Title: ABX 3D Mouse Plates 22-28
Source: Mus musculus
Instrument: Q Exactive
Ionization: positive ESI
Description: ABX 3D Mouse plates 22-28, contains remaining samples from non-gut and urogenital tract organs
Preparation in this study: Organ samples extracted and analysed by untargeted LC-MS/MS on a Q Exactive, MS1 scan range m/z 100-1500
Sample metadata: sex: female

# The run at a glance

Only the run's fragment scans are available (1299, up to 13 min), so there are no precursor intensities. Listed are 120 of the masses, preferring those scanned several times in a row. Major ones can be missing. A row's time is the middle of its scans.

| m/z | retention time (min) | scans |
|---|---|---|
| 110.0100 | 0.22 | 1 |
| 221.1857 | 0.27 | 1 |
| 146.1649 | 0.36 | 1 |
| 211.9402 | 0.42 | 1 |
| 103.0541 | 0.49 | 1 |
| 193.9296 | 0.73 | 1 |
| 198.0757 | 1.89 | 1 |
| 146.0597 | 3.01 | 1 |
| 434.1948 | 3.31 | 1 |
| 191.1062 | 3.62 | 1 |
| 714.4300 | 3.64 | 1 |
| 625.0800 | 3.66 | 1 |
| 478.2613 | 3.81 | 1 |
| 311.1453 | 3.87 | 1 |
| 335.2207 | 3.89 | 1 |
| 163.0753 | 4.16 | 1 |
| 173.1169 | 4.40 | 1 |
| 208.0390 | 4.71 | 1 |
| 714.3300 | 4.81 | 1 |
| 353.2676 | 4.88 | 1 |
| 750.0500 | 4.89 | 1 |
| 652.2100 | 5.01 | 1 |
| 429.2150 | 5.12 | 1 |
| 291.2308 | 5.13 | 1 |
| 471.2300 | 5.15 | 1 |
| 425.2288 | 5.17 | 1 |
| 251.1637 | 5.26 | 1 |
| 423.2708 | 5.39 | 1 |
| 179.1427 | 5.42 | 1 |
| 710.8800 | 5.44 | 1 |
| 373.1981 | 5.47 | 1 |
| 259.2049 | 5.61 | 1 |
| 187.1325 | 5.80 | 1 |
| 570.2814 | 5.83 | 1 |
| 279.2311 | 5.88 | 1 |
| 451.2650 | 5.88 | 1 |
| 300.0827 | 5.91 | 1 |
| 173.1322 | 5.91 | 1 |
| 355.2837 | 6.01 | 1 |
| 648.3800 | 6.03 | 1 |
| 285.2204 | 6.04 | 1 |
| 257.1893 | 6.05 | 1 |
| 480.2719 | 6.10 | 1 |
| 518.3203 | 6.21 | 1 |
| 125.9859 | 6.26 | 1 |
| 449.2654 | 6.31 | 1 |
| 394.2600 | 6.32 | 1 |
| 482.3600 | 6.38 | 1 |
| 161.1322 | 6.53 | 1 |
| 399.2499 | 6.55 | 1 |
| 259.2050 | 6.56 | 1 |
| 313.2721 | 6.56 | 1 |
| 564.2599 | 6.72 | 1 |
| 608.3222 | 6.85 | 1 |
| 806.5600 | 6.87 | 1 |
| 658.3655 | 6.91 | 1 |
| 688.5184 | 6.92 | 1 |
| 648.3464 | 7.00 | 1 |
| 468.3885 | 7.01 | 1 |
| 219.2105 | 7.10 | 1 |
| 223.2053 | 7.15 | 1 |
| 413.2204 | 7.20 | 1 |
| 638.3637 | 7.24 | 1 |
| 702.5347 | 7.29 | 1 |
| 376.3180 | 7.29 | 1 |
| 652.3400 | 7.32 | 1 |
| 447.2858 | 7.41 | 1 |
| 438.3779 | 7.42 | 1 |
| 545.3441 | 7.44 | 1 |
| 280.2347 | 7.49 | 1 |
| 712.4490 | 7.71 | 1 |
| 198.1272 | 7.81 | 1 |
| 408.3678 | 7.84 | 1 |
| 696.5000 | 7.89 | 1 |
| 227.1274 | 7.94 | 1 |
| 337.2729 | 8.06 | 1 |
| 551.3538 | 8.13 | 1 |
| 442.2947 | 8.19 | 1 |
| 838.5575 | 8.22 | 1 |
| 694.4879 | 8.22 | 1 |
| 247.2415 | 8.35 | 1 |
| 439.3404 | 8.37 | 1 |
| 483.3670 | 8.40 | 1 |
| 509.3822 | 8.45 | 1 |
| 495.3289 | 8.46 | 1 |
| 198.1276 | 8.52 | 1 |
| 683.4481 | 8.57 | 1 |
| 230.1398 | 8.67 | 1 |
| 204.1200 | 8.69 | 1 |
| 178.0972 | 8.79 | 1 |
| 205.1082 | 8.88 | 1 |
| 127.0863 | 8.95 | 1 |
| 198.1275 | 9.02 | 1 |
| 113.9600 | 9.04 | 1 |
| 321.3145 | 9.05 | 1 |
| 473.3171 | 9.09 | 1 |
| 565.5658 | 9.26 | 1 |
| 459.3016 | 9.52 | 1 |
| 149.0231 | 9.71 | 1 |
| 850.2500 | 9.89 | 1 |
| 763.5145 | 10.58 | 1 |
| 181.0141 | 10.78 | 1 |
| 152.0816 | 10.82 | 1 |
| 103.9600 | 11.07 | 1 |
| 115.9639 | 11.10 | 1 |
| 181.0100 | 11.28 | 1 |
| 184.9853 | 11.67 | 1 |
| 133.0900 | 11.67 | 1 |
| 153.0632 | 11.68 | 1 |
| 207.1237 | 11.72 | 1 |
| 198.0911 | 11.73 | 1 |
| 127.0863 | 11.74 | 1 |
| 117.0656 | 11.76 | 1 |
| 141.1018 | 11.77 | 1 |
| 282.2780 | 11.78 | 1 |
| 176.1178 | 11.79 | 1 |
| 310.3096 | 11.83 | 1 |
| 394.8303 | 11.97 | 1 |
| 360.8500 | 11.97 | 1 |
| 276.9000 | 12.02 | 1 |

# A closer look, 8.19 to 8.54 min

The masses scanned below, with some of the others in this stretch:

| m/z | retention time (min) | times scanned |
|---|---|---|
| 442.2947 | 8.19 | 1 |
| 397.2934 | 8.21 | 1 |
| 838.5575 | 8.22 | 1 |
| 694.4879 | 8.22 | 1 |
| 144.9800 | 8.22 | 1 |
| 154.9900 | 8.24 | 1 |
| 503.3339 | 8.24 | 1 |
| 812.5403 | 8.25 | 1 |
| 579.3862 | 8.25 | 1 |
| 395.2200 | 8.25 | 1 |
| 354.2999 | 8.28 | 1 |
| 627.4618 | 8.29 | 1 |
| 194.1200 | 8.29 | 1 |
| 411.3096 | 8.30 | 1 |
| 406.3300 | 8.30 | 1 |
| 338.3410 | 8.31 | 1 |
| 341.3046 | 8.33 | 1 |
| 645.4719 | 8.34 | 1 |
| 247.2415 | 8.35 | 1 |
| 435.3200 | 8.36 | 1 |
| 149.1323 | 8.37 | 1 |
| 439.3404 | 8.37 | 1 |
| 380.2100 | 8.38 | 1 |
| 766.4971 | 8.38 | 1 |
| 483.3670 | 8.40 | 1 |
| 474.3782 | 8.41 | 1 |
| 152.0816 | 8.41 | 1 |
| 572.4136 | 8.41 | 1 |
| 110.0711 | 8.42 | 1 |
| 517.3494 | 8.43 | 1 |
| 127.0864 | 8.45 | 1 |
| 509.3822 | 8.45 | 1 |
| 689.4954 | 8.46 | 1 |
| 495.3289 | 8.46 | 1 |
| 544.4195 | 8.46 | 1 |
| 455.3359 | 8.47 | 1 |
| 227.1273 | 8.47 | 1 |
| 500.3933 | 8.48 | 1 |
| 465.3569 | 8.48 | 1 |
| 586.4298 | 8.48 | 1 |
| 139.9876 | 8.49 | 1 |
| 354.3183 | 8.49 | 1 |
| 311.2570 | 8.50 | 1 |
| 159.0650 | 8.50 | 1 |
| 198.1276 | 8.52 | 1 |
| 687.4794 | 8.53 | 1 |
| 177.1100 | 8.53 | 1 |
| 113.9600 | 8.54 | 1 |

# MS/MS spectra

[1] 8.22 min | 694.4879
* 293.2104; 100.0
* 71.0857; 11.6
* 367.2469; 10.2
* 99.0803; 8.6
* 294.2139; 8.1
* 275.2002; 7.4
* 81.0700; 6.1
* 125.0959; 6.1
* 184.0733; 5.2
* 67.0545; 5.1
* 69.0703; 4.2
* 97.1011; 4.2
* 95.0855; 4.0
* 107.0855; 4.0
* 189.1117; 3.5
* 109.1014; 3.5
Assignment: Ion C39H68NO9+, likely [M+NH4]+ of C39H64O9; structure open.
Fragment ions:
- 67.0545 C5H7+
- 69.0703 C5H9+
- 71.0857 C5H11+
- 81.0700 C6H9+
- 95.0855 C7H11+
- 97.1011 C7H13+
- 99.0803 C6H11O+
- 125.0959 C8H13O+
- 275.2002 C18H27O2+
- 293.2104 C18H29O3+
- 367.2469 C21H35O5+

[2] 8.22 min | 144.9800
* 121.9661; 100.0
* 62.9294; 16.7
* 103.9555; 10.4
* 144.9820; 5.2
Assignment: Reads as inorganic or metal-containing ion. A better scan would help confirm this.

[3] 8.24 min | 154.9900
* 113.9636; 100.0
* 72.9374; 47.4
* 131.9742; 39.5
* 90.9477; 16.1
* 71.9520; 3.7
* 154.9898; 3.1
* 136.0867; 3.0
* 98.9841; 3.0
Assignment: Reads as inorganic or metal-containing ion.

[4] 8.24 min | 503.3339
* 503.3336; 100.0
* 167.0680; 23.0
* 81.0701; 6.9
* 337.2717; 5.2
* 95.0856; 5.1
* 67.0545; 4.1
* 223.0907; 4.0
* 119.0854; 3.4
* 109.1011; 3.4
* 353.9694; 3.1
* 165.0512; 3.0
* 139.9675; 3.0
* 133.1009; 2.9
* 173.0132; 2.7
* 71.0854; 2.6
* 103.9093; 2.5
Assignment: Tentative composition C28H48NaO6+.
Fragment ions:
- 67.0545 C5H7+
- 71.0854 C5H11+
- 81.0701 C6H9+
- 95.0856 C7H11+
- 109.1011 C8H13+
- 119.0854 C9H11+
- 133.1009 C10H13+
- 165.0512 C7H10NaO3+
- 167.0680 C7H12NaO3+
- 337.2717 C19H38NaO3+
- 503.3336 precursor

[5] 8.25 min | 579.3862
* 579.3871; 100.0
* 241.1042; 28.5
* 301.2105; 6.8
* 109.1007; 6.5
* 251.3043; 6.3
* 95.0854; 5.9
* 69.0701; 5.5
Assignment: Tentative composition C31H56NaO8+.
Fragment ions:
- 69.0701 C5H9+
- 95.0854 C7H11+
- 109.1007 C8H13+
- 241.1042 C10H18NaO5+
- 579.3871 precursor

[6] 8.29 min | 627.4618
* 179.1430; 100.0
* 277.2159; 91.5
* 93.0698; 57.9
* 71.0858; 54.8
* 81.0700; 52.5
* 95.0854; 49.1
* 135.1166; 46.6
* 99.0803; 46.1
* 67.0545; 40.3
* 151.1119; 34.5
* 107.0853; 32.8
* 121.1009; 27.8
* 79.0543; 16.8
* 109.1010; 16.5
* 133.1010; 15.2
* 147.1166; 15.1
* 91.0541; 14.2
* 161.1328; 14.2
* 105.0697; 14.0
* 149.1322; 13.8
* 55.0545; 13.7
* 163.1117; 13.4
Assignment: Tentative composition C39H63O6+. Another ion of the same compound would help confirm this.
Fragment ions:
- 55.0545 C4H7+
- 67.0545 C5H7+
- 71.0858 C5H11+
- 79.0543 C6H7+
- 81.0700 C6H9+
- 91.0541 C7H7+
- 93.0698 C7H9+
- 95.0854 C7H11+
- 99.0803 C6H11O+
- 105.0697 C8H9+
- 107.0853 C8H11+
- 109.1010 C8H13+
- 121.1009 C9H13+
- 133.1010 C10H13+
- 135.1166 C10H15+
- 147.1166 C11H15+
- 149.1322 C11H17+
- 151.1119 C10H15O+
- 161.1328 C12H17+
- 163.1117 C11H15O+
- 179.1430 C12H19O+
- 277.2159 C18H29O2+

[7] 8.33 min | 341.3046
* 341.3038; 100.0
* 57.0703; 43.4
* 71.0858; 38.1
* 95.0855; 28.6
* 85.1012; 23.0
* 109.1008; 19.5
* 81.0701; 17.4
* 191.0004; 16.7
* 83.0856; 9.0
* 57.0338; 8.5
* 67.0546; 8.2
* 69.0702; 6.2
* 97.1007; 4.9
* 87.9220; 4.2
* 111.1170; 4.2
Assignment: The ion is C21H41O3+.
Fragment ions:
- 57.0338 C3H5O+
- 57.0703 C4H9+
- 67.0546 C5H7+
- 69.0702 C5H9+
- 71.0858 C5H11+
- 81.0701 C6H9+
- 83.0856 C6H11+
- 85.1012 C6H13+
- 95.0855 C7H11+
- 97.1007 C7H13+
- 109.1008 C8H13+
- 111.1170 C8H15+
- 341.3038 precursor

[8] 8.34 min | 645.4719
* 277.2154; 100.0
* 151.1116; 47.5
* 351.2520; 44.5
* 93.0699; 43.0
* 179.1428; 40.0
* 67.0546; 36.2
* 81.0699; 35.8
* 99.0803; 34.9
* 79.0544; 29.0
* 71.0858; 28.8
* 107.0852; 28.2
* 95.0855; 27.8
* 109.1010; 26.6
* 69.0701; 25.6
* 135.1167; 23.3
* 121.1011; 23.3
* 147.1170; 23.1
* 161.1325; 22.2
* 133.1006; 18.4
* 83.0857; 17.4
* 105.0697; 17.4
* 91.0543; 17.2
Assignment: Ion C39H65O7+, likely [M+H]+ of C39H64O7; structure open.
Fragment ions:
- 67.0546 C5H7+
- 69.0701 C5H9+
- 71.0858 C5H11+
- 79.0544 C6H7+
- 81.0699 C6H9+
- 83.0857 C6H11+
- 91.0543 C7H7+
- 93.0699 C7H9+
- 95.0855 C7H11+
- 99.0803 C6H11O+
- 105.0697 C8H9+
- 107.0852 C8H11+
- 109.1010 C8H13+
- 121.1011 C9H13+
- 133.1006 C10H13+
- 135.1167 C10H15+
- 147.1170 C11H15+
- 151.1116 C10H15O+
- 161.1325 C12H17+
- 179.1428 C12H19O+
- 277.2154 C18H29O2+
- 351.2520 C21H35O4+

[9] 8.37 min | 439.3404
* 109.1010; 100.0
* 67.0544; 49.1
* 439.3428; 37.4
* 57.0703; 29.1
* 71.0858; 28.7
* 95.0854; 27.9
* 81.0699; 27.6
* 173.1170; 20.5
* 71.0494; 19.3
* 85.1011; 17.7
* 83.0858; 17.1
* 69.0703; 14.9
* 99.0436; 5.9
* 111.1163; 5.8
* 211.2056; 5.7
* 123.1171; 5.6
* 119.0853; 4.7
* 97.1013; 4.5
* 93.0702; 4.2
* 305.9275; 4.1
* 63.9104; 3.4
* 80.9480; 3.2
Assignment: Tentative composition C26H47O5+.
Fragment ions:
- 57.0703 C4H9+
- 67.0544 C5H7+
- 69.0703 C5H9+
- 71.0494 C4H7O+
- 71.0858 C5H11+
- 81.0699 C6H9+
- 83.0858 C6H11+
- 85.1011 C6H13+
- 93.0702 C7H9+
- 95.0854 C7H11+
- 97.1013 C7H13+
- 99.0436 C5H7O2+
- 109.1010 C8H13+
- 111.1163 C8H15+
- 119.0853 C9H11+
- 123.1171 C9H15+
- 173.1170 C9H17O3+
- 211.2056 C14H27O+
- 439.3428 precursor

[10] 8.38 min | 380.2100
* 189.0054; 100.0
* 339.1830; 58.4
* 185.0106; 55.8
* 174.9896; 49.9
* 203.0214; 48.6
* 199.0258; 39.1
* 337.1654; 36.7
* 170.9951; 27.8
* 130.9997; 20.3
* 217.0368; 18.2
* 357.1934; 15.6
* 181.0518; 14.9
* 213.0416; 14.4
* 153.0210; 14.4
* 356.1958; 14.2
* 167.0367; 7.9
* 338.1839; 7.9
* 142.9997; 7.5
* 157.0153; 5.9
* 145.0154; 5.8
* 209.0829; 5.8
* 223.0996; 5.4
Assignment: Reads as metal adduct ion.

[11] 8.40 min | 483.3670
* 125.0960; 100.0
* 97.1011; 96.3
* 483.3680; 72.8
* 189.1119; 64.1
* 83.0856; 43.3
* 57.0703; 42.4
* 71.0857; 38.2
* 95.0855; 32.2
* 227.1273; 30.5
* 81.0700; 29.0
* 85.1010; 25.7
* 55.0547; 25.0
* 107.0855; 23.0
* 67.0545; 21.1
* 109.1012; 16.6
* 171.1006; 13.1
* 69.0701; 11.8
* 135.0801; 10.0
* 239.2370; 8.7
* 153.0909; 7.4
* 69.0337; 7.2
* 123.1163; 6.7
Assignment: Tentative composition C28H51O6+.
Fragment ions:
- 55.0547 C4H7+
- 57.0703 C4H9+
- 67.0545 C5H7+
- 69.0337 C4H5O+
- 69.0701 C5H9+
- 71.0857 C5H11+
- 81.0700 C6H9+
- 83.0856 C6H11+
- 85.1010 C6H13+
- 95.0855 C7H11+
- 97.1011 C7H13+
- 107.0855 C8H11+
- 109.1012 C8H13+
- 123.1163 C9H15+
- 125.0960 C8H13O+
- 135.0801 C9H11O+
- 153.0909 C9H13O2+
- 171.1006 C9H15O3+
- 189.1119 C9H17O4+
- 227.1273 C12H19O4+
- 239.2370 C16H31O+
- 483.3680 precursor

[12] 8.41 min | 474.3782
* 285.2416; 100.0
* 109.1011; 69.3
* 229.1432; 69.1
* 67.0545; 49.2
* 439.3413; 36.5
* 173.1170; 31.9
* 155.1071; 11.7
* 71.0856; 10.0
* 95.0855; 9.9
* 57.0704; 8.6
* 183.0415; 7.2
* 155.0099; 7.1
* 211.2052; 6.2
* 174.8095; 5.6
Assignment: The ion is C26H52NO6+. Likely class: Glycerolipids.
Fragment ions:
- 57.0704 C4H9+
- 67.0545 C5H7+
- 71.0856 C5H11+
- 95.0855 C7H11+
- 109.1011 C8H13+
- 155.1071 C9H15O2+
- 173.1170 C9H17O3+
- 211.2052 C14H27O+
- 229.1432 C12H21O4+
- 285.2416 C17H33O3+
- 439.3413 C26H47O5+ (loss of H2O + NH3)

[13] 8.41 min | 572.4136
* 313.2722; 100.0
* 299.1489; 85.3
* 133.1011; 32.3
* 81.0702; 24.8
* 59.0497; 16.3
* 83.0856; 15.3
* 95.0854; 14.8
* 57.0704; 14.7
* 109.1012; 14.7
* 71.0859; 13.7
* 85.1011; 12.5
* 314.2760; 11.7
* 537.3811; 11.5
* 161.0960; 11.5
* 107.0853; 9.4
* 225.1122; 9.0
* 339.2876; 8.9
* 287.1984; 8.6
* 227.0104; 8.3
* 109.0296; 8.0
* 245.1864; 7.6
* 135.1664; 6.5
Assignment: Ion C31H58NO8+, likely [M+NH4]+ of C31H54O8; structure open.
Fragment ions:
- 57.0704 C4H9+
- 59.0497 C3H7O+
- 71.0859 C5H11+
- 81.0702 C6H9+
- 83.0856 C6H11+
- 85.1011 C6H13+
- 95.0854 C7H11+
- 107.0853 C8H11+
- 109.1012 C8H13+
- 133.1011 C10H13+
- 161.0960 C11H13O+
- 225.1122 C12H17O4+
- 299.1489 C15H23O6+

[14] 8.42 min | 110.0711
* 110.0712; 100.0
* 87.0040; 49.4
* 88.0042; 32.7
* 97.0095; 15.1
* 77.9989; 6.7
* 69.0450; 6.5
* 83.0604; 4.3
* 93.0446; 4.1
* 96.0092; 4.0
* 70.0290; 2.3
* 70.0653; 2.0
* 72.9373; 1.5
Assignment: Tentative composition C5H8N3+. This spectrum alone may not be enough to confirm it.

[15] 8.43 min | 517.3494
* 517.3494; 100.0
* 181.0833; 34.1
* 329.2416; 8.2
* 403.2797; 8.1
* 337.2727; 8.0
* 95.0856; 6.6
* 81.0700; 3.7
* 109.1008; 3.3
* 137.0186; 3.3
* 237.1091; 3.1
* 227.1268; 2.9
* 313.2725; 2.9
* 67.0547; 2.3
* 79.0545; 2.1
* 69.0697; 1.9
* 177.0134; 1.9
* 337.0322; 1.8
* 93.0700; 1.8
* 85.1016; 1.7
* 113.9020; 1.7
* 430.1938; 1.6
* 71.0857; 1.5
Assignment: Tentative composition C29H50NaO6+.
Fragment ions:
- 67.0547 C5H7+
- 69.0697 C5H9+
- 71.0857 C5H11+
- 79.0545 C6H7+
- 81.0700 C6H9+
- 85.1016 C6H13+
- 93.0700 C7H9+
- 95.0856 C7H11+
- 109.1008 C8H13+
- 181.0833 C8H14NaO3+
- 227.1268 C12H19O4+
- 237.1091 C11H18NaO4+
- 313.2725 C19H37O3+
- 337.2727 C21H37O3+
- 517.3494 precursor

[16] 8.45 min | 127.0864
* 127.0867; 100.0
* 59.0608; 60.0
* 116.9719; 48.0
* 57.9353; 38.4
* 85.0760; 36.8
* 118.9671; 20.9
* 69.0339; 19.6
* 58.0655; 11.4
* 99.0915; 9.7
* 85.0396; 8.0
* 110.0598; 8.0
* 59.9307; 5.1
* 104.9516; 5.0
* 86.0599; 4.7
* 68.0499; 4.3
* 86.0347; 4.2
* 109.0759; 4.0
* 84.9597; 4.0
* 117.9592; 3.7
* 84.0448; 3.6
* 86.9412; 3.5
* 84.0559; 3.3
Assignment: Ion C6H11N2O+, likely [M+H]+ of C6H10N2O; structure open.
Fragment ions:
- 58.0655 C3H8N+ (loss of C3H3NO)
- 59.0608 C2H7N2+ (loss of C4H4O)
- 68.0499 C4H6N+ (loss of C2H5NO)
- 69.0339 C4H5O+ (loss of C2H6N2)
- 84.0448 C4H6NO+ (loss of C2H5N)
- 85.0396 C3H5N2O+ (loss of C3H6)
- 85.0760 C4H9N2+ (loss of C2H2O)
- 86.0599 C4H8NO+ (loss of C2H3N)
- 99.0915 C5H11N2+ (loss of CO)
- 109.0759 C6H9N2+ (loss of H2O)
- 110.0598 C6H8NO+ (loss of NH3)
- 127.0867 precursor
Ranked candidates for C6H10N2O [M+H]+:
- 2,4-dimethyl-4,5-dihydro-1H-pyrimidin-6-one, CC1=NC(C)CC(=O)N1: 0.41
- not listed: 0.59

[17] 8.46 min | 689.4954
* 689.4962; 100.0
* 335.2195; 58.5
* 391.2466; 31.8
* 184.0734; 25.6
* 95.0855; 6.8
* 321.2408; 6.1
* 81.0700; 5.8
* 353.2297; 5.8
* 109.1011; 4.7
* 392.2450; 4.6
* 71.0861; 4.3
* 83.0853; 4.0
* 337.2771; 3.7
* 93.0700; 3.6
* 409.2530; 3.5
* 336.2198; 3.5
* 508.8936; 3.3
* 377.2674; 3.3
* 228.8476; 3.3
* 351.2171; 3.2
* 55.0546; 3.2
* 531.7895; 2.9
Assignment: Small ions: 109.1011 C8H13+, 95.0855 C7H11+, 93.0700 C7H9+, 83.0853 C6H11+, 81.0700 C6H9+, 55.0546 C4H7+. No formula scored well. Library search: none.

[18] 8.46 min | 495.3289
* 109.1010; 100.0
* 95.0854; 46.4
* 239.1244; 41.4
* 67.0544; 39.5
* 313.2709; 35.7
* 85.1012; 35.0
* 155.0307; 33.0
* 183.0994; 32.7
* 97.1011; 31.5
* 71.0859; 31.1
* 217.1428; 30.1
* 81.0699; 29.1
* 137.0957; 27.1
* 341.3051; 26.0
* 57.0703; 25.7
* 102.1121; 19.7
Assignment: Tentative composition C26H48NaO7+.
Fragment ions:
- 57.0703 C4H9+
- 67.0544 C5H7+
- 71.0859 C5H11+
- 81.0699 C6H9+
- 85.1012 C6H13+
- 95.0854 C7H11+
- 97.1011 C7H13+
- 109.1010 C8H13+
- 137.0957 C9H13O+
- 155.0307 C5H8NaO4+
- 183.0994 C8H16NaO3+
- 217.1428 C11H21O4+
- 239.1244 C11H20NaO4+
- 341.3051 C21H41O3+
Ranked candidates for C26H48O7 [M+Na]+:
- CCCCCCCCCCCC(=O)OC(CO)COC(=O)CCCCCCCC(=O)OCC: 0.39
- not listed: 0.61

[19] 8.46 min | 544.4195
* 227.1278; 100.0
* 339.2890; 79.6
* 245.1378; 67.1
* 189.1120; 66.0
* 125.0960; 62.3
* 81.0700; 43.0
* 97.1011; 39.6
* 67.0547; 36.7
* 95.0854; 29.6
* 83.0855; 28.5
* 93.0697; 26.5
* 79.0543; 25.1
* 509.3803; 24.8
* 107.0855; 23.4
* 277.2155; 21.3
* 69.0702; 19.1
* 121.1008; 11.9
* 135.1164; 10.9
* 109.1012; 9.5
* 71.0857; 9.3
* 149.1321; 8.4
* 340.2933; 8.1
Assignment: Tentative composition C30H58NO7+.
Fragment ions:
- 67.0547 C5H7+
- 69.0702 C5H9+
- 71.0857 C5H11+
- 79.0543 C6H7+
- 81.0700 C6H9+
- 83.0855 C6H11+
- 93.0697 C7H9+
- 95.0854 C7H11+
- 97.1011 C7H13+
- 107.0855 C8H11+
- 109.1012 C8H13+
- 121.1008 C9H13+
- 125.0960 C8H13O+
- 135.1164 C10H15+
- 149.1321 C11H17+
- 189.1120 C9H17O4+
- 227.1278 C12H19O4+
- 245.1378 C12H21O5+
- 277.2155 C18H29O2+
- 339.2890 C21H39O3+

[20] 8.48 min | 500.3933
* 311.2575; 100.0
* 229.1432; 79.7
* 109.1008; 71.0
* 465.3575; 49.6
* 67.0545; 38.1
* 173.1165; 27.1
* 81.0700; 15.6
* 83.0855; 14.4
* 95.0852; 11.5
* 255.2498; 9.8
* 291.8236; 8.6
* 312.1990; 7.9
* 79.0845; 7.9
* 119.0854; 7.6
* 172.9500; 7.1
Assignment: Ion C28H54NO6+, likely [M+NH4]+ of C28H50O6; structure open. Likely class: Glycerolipids.
Fragment ions:
- 67.0545 C5H7+
- 81.0700 C6H9+
- 83.0855 C6H11+
- 95.0852 C7H11+
- 109.1008 C8H13+
- 119.0854 C9H11+
- 173.1165 C9H17O3+
- 229.1432 C12H21O4+
- 311.2575 C19H35O3+
- 465.3575 C28H49O5+ (loss of H2O + NH3)

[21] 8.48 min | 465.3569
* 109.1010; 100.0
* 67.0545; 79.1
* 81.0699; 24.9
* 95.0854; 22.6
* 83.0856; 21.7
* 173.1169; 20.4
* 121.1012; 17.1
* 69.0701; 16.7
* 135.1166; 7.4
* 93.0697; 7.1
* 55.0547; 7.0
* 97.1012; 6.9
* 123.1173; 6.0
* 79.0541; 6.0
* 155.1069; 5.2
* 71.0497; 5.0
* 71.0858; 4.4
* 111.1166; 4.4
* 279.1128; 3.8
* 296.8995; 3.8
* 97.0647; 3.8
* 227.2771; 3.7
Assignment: Elutes with scan 20, and together they fit one molecule, C28H50O6, as [M+NH4]+ there and [M+H-H2O]+ here. That would make the ion C28H49O5+.
Fragment ions:
- 55.0547 C4H7+
- 67.0545 C5H7+
- 69.0701 C5H9+
- 71.0497 C4H7O+
- 71.0858 C5H11+
- 79.0541 C6H7+
- 81.0699 C6H9+
- 83.0856 C6H11+
- 93.0697 C7H9+
- 95.0854 C7H11+
- 97.1012 C7H13+
- 109.1010 C8H13+
- 111.1166 C8H15+
- 121.1012 C9H13+
- 123.1173 C9H15+
- 135.1166 C10H15+
- 155.1069 C9H15O2+
- 173.1169 C9H17O3+

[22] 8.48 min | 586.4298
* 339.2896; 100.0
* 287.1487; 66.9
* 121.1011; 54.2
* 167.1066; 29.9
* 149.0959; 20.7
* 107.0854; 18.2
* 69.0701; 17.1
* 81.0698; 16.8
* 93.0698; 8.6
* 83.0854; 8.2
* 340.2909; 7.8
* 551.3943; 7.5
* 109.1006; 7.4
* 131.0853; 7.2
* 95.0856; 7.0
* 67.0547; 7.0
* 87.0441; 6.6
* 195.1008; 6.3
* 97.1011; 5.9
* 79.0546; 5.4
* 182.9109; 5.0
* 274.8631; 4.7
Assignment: Ranked ion formulas (unconfirmed): C32H60NO8+, score 0.77. If C32H60NO8+: fragment formulas: 551.3943 C32H55O7+, 339.2896 C21H39O3+, 287.1487 C14H23O6+, 195.1008 C11H15O3+, 167.1066 C10H15O2+, 149.0959 C10H13O+, 131.0853 C10H11+, 121.1011 C9H13+, 109.1006 C8H13+, 107.0854 C8H11+, 97.1011 C7H13+, 95.0856 C7H11+, 93.0698 C7H9+, 87.0441 C4H7O2+, 83.0854 C6H11+, 81.0698 C6H9+, 79.0546 C6H7+, 69.0701 C5H9+, 67.0547 C5H7+. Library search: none.

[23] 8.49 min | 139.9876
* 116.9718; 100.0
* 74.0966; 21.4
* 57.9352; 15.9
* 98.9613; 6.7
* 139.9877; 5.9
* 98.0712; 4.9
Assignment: Likely nickel adduct ion: NiC4H6N2+.

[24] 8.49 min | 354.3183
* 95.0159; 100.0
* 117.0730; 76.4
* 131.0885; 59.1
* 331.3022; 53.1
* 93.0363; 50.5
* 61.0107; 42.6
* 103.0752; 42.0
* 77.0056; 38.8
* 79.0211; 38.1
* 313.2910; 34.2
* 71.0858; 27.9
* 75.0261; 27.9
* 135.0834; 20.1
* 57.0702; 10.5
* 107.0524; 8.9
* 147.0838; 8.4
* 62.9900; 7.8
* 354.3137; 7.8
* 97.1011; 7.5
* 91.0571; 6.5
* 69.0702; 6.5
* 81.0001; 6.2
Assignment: Small ions: 103.0752 C5H11O2+, 97.1011 C7H13+, 71.0858 C5H11+, 69.0702 C5H9+, 57.0702 C4H9+. No formula scored well. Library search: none.

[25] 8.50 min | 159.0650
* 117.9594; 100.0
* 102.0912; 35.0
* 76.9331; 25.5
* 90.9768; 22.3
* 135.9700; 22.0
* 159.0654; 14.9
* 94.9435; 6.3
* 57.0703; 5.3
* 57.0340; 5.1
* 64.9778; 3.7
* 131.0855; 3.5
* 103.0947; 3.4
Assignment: Reads as inorganic or metal-containing ion. A better scan would help confirm this.

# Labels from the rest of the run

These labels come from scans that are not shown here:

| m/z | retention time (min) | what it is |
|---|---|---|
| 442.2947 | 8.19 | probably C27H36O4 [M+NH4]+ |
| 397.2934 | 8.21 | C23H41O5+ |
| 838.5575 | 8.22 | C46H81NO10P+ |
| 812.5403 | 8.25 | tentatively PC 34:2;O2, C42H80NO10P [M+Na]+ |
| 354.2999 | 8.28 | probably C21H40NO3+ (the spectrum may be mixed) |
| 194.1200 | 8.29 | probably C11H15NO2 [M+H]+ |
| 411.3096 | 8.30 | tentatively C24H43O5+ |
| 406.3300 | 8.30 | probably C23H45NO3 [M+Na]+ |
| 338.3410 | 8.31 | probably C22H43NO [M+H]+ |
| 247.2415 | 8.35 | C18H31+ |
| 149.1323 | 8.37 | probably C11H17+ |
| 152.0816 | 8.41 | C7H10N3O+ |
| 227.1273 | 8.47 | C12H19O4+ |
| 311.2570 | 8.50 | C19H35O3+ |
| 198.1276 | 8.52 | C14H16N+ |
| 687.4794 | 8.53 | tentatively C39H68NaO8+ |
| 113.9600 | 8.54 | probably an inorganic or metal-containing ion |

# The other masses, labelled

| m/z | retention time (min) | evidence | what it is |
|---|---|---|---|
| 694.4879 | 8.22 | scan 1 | probably C39H64O9 [M+NH4]+ |
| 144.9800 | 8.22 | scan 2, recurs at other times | probably an inorganic or metal-containing ion (perhaps background, or a peak's tail) |
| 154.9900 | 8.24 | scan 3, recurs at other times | probably an inorganic or metal-containing ion (perhaps background, or a peak's tail) |
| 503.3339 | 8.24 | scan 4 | tentatively C28H48NaO6+ |
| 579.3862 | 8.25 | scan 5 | tentatively C31H56NaO8+ |
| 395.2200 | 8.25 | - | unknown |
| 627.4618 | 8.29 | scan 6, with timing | probably [M+H-H2O]+ of the molecule that gives 645.4719 (C39H64O7) |
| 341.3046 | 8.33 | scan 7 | C21H41O3+ |
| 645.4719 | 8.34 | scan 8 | probably C39H64O7 [M+H]+ |
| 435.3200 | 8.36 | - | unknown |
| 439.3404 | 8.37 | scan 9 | tentatively C26H47O5+ |
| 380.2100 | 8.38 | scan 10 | probably a metal adduct ion |
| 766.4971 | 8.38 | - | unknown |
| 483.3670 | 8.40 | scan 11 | tentatively C28H51O6+ |
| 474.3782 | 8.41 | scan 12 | C26H52NO6+ |
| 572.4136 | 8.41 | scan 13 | probably C31H54O8 [M+NH4]+ |
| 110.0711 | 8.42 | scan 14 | tentatively C5H8N3+ |
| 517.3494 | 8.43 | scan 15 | tentatively C29H50NaO6+ |
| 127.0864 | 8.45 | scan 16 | probably C6H10N2O [M+H]+ |
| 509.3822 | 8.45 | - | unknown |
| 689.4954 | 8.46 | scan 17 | unknown |
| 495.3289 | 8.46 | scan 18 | tentatively C26H48NaO7+ |
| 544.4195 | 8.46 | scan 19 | tentatively C30H58NO7+ |
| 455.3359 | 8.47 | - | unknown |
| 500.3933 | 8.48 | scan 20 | probably C28H50O6 [M+NH4]+ |
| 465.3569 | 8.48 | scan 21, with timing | probably [M+H-H2O]+ of the molecule that gives 500.3933 (C28H50O6) |
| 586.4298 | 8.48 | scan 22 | unknown |
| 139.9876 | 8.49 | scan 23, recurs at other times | probably a nickel adduct ion (perhaps background, or a peak's tail) |
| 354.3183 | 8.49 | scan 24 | unknown |
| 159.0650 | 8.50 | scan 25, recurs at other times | probably an inorganic or metal-containing ion (perhaps background, or a peak's tail) |
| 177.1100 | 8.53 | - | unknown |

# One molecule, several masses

- At 8.34 min, 2 masses probably come from one molecule, C39H64O7: 645.4719 [M+H]+ and 627.4618 [M+H-H2O]+.
- At 8.48 min, 2 masses probably come from one molecule, C28H50O6: 500.3933 [M+NH4]+ and 465.3569 [M+H-H2O]+.